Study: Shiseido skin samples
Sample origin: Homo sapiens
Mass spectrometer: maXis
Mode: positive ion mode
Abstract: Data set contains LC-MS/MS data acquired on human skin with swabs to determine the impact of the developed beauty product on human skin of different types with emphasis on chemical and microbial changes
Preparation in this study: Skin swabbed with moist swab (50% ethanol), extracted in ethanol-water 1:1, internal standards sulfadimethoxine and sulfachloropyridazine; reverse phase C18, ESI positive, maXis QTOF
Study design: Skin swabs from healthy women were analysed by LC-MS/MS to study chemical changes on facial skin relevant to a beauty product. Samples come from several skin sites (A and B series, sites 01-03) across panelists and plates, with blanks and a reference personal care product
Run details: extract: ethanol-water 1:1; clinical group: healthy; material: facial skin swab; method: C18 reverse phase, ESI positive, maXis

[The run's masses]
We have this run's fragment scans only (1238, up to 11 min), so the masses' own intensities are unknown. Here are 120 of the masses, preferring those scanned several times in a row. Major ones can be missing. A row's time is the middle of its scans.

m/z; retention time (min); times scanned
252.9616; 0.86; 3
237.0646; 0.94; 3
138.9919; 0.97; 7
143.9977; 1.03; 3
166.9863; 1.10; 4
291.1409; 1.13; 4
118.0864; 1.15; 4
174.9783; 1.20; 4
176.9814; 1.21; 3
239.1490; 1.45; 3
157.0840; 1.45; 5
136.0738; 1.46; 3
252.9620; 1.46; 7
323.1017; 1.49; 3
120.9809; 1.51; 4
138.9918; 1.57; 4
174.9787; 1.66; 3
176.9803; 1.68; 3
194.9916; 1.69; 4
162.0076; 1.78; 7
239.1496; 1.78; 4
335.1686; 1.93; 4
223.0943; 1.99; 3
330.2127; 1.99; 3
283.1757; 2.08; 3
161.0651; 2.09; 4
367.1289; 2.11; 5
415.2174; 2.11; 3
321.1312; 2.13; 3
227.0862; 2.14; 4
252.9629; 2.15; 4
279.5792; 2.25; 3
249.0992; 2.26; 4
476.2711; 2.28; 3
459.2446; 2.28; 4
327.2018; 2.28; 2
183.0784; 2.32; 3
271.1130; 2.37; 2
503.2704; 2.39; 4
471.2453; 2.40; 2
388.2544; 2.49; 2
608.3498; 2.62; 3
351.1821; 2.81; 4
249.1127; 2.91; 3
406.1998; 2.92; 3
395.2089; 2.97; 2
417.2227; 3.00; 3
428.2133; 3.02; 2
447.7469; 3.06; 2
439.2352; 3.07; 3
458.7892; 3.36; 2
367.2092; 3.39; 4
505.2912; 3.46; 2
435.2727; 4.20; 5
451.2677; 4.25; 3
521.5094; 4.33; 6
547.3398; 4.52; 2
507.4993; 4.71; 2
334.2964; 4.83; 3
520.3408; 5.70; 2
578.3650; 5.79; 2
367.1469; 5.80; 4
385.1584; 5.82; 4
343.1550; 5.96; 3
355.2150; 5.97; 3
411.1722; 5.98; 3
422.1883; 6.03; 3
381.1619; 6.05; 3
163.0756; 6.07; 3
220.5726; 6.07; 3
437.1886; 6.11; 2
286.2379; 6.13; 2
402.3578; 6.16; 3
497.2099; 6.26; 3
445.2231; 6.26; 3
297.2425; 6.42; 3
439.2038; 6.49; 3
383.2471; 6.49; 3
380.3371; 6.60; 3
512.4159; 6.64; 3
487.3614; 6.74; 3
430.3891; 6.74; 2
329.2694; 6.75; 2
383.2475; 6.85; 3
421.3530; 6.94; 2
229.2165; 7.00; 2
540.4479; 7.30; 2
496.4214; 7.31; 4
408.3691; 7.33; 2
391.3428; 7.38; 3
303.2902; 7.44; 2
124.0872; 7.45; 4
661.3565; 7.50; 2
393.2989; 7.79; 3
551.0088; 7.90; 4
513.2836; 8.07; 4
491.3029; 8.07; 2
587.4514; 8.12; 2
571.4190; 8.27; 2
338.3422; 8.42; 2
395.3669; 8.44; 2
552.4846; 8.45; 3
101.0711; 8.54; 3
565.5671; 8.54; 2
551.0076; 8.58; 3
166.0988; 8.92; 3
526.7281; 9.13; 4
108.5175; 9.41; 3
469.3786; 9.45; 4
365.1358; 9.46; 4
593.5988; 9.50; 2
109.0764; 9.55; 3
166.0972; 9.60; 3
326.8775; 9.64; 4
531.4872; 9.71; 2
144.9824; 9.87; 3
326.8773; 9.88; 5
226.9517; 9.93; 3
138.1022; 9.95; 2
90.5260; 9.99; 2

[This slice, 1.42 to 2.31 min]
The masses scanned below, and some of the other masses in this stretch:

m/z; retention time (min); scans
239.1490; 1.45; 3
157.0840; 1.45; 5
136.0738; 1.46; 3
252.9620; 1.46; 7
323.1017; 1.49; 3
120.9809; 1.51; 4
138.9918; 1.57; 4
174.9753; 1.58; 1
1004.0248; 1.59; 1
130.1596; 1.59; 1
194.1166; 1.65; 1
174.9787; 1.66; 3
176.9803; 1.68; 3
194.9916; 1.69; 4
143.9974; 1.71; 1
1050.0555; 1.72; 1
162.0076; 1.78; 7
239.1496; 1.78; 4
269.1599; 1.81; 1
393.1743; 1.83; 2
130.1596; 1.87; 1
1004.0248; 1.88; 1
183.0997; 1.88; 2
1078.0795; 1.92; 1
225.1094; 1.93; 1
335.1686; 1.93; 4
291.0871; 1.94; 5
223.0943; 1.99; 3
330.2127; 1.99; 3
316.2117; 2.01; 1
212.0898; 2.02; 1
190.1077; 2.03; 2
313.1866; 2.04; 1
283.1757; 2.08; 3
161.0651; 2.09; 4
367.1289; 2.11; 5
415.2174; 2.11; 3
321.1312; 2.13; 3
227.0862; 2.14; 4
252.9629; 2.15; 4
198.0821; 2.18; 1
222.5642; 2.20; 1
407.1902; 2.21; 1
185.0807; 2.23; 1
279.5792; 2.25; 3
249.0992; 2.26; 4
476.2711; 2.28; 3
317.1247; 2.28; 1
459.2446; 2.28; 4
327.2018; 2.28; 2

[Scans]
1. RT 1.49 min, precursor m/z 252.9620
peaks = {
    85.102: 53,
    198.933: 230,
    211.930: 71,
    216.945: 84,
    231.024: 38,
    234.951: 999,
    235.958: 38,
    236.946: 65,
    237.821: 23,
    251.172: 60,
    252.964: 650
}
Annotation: Reads as inorganic or metal-containing ion.

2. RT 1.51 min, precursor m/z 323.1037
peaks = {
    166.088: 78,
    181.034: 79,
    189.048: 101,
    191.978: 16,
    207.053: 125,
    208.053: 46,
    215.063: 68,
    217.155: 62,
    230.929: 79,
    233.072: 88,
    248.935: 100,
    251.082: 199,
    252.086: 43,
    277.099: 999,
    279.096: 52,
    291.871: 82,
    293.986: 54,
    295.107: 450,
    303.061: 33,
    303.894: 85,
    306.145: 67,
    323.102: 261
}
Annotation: Ion formula probably C18H15N2O4+. A better scan would help confirm this.
Peak formulas, by exact mass: 323.102: C18H15N2O4+ (precursor); 295.107: C17H15N2O3+ loss of CO; 277.099: C17H13N2O2+ loss of CH2O2; 251.082: C15H11N2O2+ loss of C3H4O2; 233.072: C15H9N2O+ loss of C3H6O3

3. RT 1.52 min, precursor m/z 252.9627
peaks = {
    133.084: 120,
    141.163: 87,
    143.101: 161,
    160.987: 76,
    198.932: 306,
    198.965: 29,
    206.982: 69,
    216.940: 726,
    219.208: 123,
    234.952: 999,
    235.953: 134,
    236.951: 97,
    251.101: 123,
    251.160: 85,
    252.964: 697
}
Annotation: Reads as inorganic or metal-containing ion.

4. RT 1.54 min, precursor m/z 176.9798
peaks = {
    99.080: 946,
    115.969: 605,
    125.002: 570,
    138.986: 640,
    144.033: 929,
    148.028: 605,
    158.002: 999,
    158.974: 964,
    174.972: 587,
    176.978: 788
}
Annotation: Ion formula probably C6H2NaO5+. This ion alone may not settle the call. Some main peaks are unassigned, so the spectrum may be mixed.

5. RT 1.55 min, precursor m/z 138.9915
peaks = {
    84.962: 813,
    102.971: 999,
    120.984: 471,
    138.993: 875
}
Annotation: Reads as calcium adduct ion (CaCH7O5+).

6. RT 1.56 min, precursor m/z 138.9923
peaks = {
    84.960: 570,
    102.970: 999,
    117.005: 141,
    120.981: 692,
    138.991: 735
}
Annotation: Reads as calcium adduct ion (CaCH7O5+).

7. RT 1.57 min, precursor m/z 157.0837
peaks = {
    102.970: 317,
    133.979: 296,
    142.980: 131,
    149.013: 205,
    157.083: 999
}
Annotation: Ion formula probably C6H14NaO3+. A better scan would help confirm this.

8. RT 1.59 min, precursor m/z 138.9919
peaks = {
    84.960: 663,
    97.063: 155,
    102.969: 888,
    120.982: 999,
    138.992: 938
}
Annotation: Reads as calcium adduct ion (CaCH7O5+).

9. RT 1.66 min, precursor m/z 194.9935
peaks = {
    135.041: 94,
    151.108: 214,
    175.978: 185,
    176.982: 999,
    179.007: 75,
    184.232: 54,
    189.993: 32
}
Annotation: Reads as inorganic or metal-containing ion.

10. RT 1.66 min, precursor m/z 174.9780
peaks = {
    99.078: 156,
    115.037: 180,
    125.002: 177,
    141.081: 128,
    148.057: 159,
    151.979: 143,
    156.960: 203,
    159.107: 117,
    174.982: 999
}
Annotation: Reads as inorganic or metal-containing ion. A better scan would help confirm this.

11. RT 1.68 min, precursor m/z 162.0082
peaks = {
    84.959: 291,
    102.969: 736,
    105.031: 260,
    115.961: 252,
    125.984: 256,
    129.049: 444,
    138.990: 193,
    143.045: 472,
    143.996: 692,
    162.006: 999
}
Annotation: Reads as inorganic or metal-containing ion. A better scan would help confirm this.

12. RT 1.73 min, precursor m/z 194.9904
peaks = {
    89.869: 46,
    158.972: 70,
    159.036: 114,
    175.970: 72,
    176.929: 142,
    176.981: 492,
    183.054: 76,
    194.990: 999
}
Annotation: The ion is C6H4NaO6+. A better scan would help confirm this.
Structure candidates for C6H4O6 [M+Na]+, most likely first: Tetrahydroxyquinone, O=C1C(O)=C(O)C(=O)C(O)=C1O, p=13%; 3,5-dihydroxy-4-oxo-4H-pyran-2-carboxylic acid, O=C(O)c1occ(O)c(=O)c1O, p=8%; none of these, p=79%

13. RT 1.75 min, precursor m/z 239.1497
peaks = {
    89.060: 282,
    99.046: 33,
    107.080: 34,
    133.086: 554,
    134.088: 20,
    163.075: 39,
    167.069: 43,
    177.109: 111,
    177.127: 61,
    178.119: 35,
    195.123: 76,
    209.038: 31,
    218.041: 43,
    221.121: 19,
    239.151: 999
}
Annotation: [M+H]+ of C10H22O6, probably pentaethylene glycol, OCCOCCOCCOCCOCCO. Likely class: Organooxygen compounds. A better scan would help confirm this.
Peak formulas, by exact mass: 239.151: C10H23O6+ (precursor); 195.123: C8H19O5+ loss of C2H4O; 133.086: C6H13O3+ (*CCOCCOCCO); 89.060: C4H9O2+ (*CCOCCO)
Structure candidates for C10H22O6 [M+H]+, most likely first: pentaethylene glycol, OCCOCCOCCOCCOCCO, p=83%; none of these, p=17%

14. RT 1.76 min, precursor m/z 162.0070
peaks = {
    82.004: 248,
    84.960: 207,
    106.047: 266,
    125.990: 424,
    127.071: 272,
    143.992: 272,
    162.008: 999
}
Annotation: Reads as inorganic or metal-containing ion. A better scan would help confirm this.

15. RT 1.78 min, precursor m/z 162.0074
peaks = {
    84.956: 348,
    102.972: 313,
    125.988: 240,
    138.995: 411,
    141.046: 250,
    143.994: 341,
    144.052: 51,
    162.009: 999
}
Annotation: Reads as inorganic or metal-containing ion.

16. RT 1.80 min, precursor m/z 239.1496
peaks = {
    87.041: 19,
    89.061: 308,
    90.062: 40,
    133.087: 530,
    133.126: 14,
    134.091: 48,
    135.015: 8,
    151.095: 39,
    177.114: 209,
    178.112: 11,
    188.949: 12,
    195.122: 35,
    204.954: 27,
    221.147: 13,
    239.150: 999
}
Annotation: [M+H]+ of C10H22O6, probably pentaethylene glycol, OCCOCCOCCOCCOCCO. Likely class: Organooxygen compounds.
Peak formulas, by exact mass: 239.150: C10H23O6+ (precursor); 195.122: C8H19O5+ loss of C2H4O; 177.114: C8H17O4+ (*CCOCCOCCOCCO); 133.087: C6H13O3+ (*CCOCCOCCO); 89.061: C4H9O2+ (*CCOCCO)
Structure candidates for C10H22O6 [M+H]+, most likely first: pentaethylene glycol, OCCOCCOCCOCCOCCO, p=87%; none of these, p=13%

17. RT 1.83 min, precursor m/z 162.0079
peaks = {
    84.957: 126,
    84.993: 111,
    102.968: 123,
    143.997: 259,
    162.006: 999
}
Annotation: Reads as inorganic or metal-containing ion. A better scan would help confirm this.

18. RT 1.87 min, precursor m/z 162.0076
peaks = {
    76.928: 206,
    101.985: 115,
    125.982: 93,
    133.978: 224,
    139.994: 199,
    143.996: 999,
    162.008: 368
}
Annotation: Reads as iron adduct ion (FeC3H10N2O2+). A better scan would help confirm this.

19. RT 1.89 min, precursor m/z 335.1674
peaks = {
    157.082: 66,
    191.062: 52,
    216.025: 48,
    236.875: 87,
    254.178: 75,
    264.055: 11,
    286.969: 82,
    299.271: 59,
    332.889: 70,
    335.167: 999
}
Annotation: Ion formula probably C13H28NaO8+. This ion alone may not settle the call.

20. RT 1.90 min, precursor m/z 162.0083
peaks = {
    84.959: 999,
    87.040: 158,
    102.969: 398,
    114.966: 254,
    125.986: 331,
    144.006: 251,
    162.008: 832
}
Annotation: Reads as inorganic or metal-containing ion.

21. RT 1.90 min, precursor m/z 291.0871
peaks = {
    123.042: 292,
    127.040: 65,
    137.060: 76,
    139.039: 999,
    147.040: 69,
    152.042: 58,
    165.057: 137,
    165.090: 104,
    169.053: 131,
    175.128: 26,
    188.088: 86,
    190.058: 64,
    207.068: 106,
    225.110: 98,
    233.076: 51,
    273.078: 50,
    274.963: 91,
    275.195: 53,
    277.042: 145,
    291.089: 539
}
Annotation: Ion C15H15O6+, likely [M+H]+ of C15H14O6; structure open. A better scan would help confirm this.
Peak formulas, by exact mass: 291.089: C15H15O6+ (precursor); 273.078: C15H13O5+ loss of H2O; 139.039: C7H7O3+; 137.060: C8H9O2+; 127.040: C6H7O3+; 123.042: C7H7O2+
Structure candidates for C15H14O6 [M+H]+, most likely first: epicatechin, Oc1cc(O)c2c(c1)OC(c1ccc(O)c(O)c1)C(O)C2, p=32%; 3`,4,4`,5,7-Pentahydroxyflavan, Oc1cc(O)c2c(c1)OC(c1ccc(O)c(O)c1)CC2O, p=5%; 2-(2,3-dihydroxyphenyl)-3,4-dihydro-2H-chromene-3,5,7-triol, Oc1cc(O)c2c(c1)OC(c1cccc(O)c1O)C(O)C2, p=3%; none of these, p=60%

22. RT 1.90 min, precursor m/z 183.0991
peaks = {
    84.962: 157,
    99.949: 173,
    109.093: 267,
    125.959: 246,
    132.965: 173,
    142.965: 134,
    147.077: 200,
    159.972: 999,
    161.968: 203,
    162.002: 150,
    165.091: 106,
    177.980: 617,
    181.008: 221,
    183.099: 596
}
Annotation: Reads as inorganic or metal-containing ion. A better scan would help confirm this.

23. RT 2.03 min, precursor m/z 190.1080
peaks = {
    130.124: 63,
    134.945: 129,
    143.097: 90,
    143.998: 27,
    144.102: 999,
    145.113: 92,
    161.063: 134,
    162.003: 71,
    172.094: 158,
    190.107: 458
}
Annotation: The ion is C8H16NO4+. Likely class: Carboxylic acids and derivatives.
Peak formulas, by exact mass: 190.107: C8H16NO4+ (precursor); 144.102: C7H14NO2+ loss of CH2O2

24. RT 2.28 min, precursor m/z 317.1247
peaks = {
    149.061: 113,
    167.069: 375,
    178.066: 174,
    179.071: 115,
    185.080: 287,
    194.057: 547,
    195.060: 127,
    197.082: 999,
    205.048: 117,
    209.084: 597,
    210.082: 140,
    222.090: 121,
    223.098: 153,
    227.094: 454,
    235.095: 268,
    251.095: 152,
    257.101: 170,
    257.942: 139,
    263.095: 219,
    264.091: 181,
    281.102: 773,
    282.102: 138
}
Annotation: Ion C14H21O8+, likely [M+H]+ of C14H20O8; structure open.
Peak formulas, by exact mass: 281.102: C14H17O6+ loss of 2 H2O; 263.095: C14H15O5+ loss of 3 H2O; 257.101: C12H17O6+ loss of C2H4O2; 251.095: C13H15O5+; 235.095: C13H15O4+; 227.094: C11H15O5+ loss of C3H6O3; 223.098: C12H15O4+ loss of C2H6O4; 205.048: C11H9O4+; 197.082: C10H13O4+; 185.080: C9H13O4+; 179.071: C10H11O3+; 167.069: C9H11O3+; 149.061: C9H9O2+

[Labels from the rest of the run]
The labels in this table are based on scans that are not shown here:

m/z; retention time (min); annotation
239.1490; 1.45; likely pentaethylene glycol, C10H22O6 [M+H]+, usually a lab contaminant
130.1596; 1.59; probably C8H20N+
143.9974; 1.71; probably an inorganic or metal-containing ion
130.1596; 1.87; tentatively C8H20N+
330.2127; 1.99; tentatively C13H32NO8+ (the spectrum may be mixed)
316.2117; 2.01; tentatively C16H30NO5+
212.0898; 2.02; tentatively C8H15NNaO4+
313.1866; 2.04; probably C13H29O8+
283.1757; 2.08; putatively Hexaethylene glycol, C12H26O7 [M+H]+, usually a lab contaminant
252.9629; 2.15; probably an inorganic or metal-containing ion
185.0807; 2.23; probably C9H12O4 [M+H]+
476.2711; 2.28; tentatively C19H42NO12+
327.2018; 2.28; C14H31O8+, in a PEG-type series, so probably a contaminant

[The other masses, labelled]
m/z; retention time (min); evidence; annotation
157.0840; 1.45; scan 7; tentatively C6H14NaO3+
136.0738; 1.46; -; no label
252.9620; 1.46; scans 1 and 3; probably an inorganic or metal-containing ion
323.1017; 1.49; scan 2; tentatively C18H15N2O4+
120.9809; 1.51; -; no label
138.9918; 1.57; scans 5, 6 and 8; probably a calcium adduct ion
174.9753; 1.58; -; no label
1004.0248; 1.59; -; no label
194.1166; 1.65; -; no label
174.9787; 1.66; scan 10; probably an inorganic or metal-containing ion
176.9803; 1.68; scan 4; tentatively C6H2NaO5+ (the spectrum may be mixed)
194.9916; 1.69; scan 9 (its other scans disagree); probably an inorganic or metal-containing ion
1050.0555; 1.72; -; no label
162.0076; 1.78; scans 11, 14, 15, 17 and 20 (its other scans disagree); probably an inorganic or metal-containing ion
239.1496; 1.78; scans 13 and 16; likely pentaethylene glycol, C10H22O6 [M+H]+, usually a lab contaminant
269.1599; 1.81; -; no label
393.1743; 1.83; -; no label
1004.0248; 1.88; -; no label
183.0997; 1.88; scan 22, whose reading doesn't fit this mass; no label
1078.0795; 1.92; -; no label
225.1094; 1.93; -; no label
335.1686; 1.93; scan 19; tentatively C13H28NaO8+
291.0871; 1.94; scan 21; probably C15H14O6 [M+H]+
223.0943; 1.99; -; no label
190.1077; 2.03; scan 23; C8H16NO4+
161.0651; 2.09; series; probably a PEG-type polymer or detergent, in a series 44.026 Da apart in neutral mass
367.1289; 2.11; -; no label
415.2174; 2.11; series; probably a PEG-type polymer or detergent, in a series 44.026 Da apart in neutral mass
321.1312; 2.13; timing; probably [M+K]+ of the molecule that gives 283.1757 (putatively Hexaethylene glycol), usually a lab contaminant
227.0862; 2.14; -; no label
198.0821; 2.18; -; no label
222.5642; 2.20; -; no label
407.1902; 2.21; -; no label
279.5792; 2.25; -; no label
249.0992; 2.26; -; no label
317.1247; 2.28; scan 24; probably C14H20O8 [M+H]+
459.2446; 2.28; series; probably a PEG-type polymer or detergent, in a series 44.026 Da apart in neutral mass

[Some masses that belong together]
- At 2.08 min, 2 masses probably come from one molecule, putatively Hexaethylene glycol (C12H26O7), usually a lab contaminant: 283.1757 [M+H]+ and 321.1312 [M+K]+.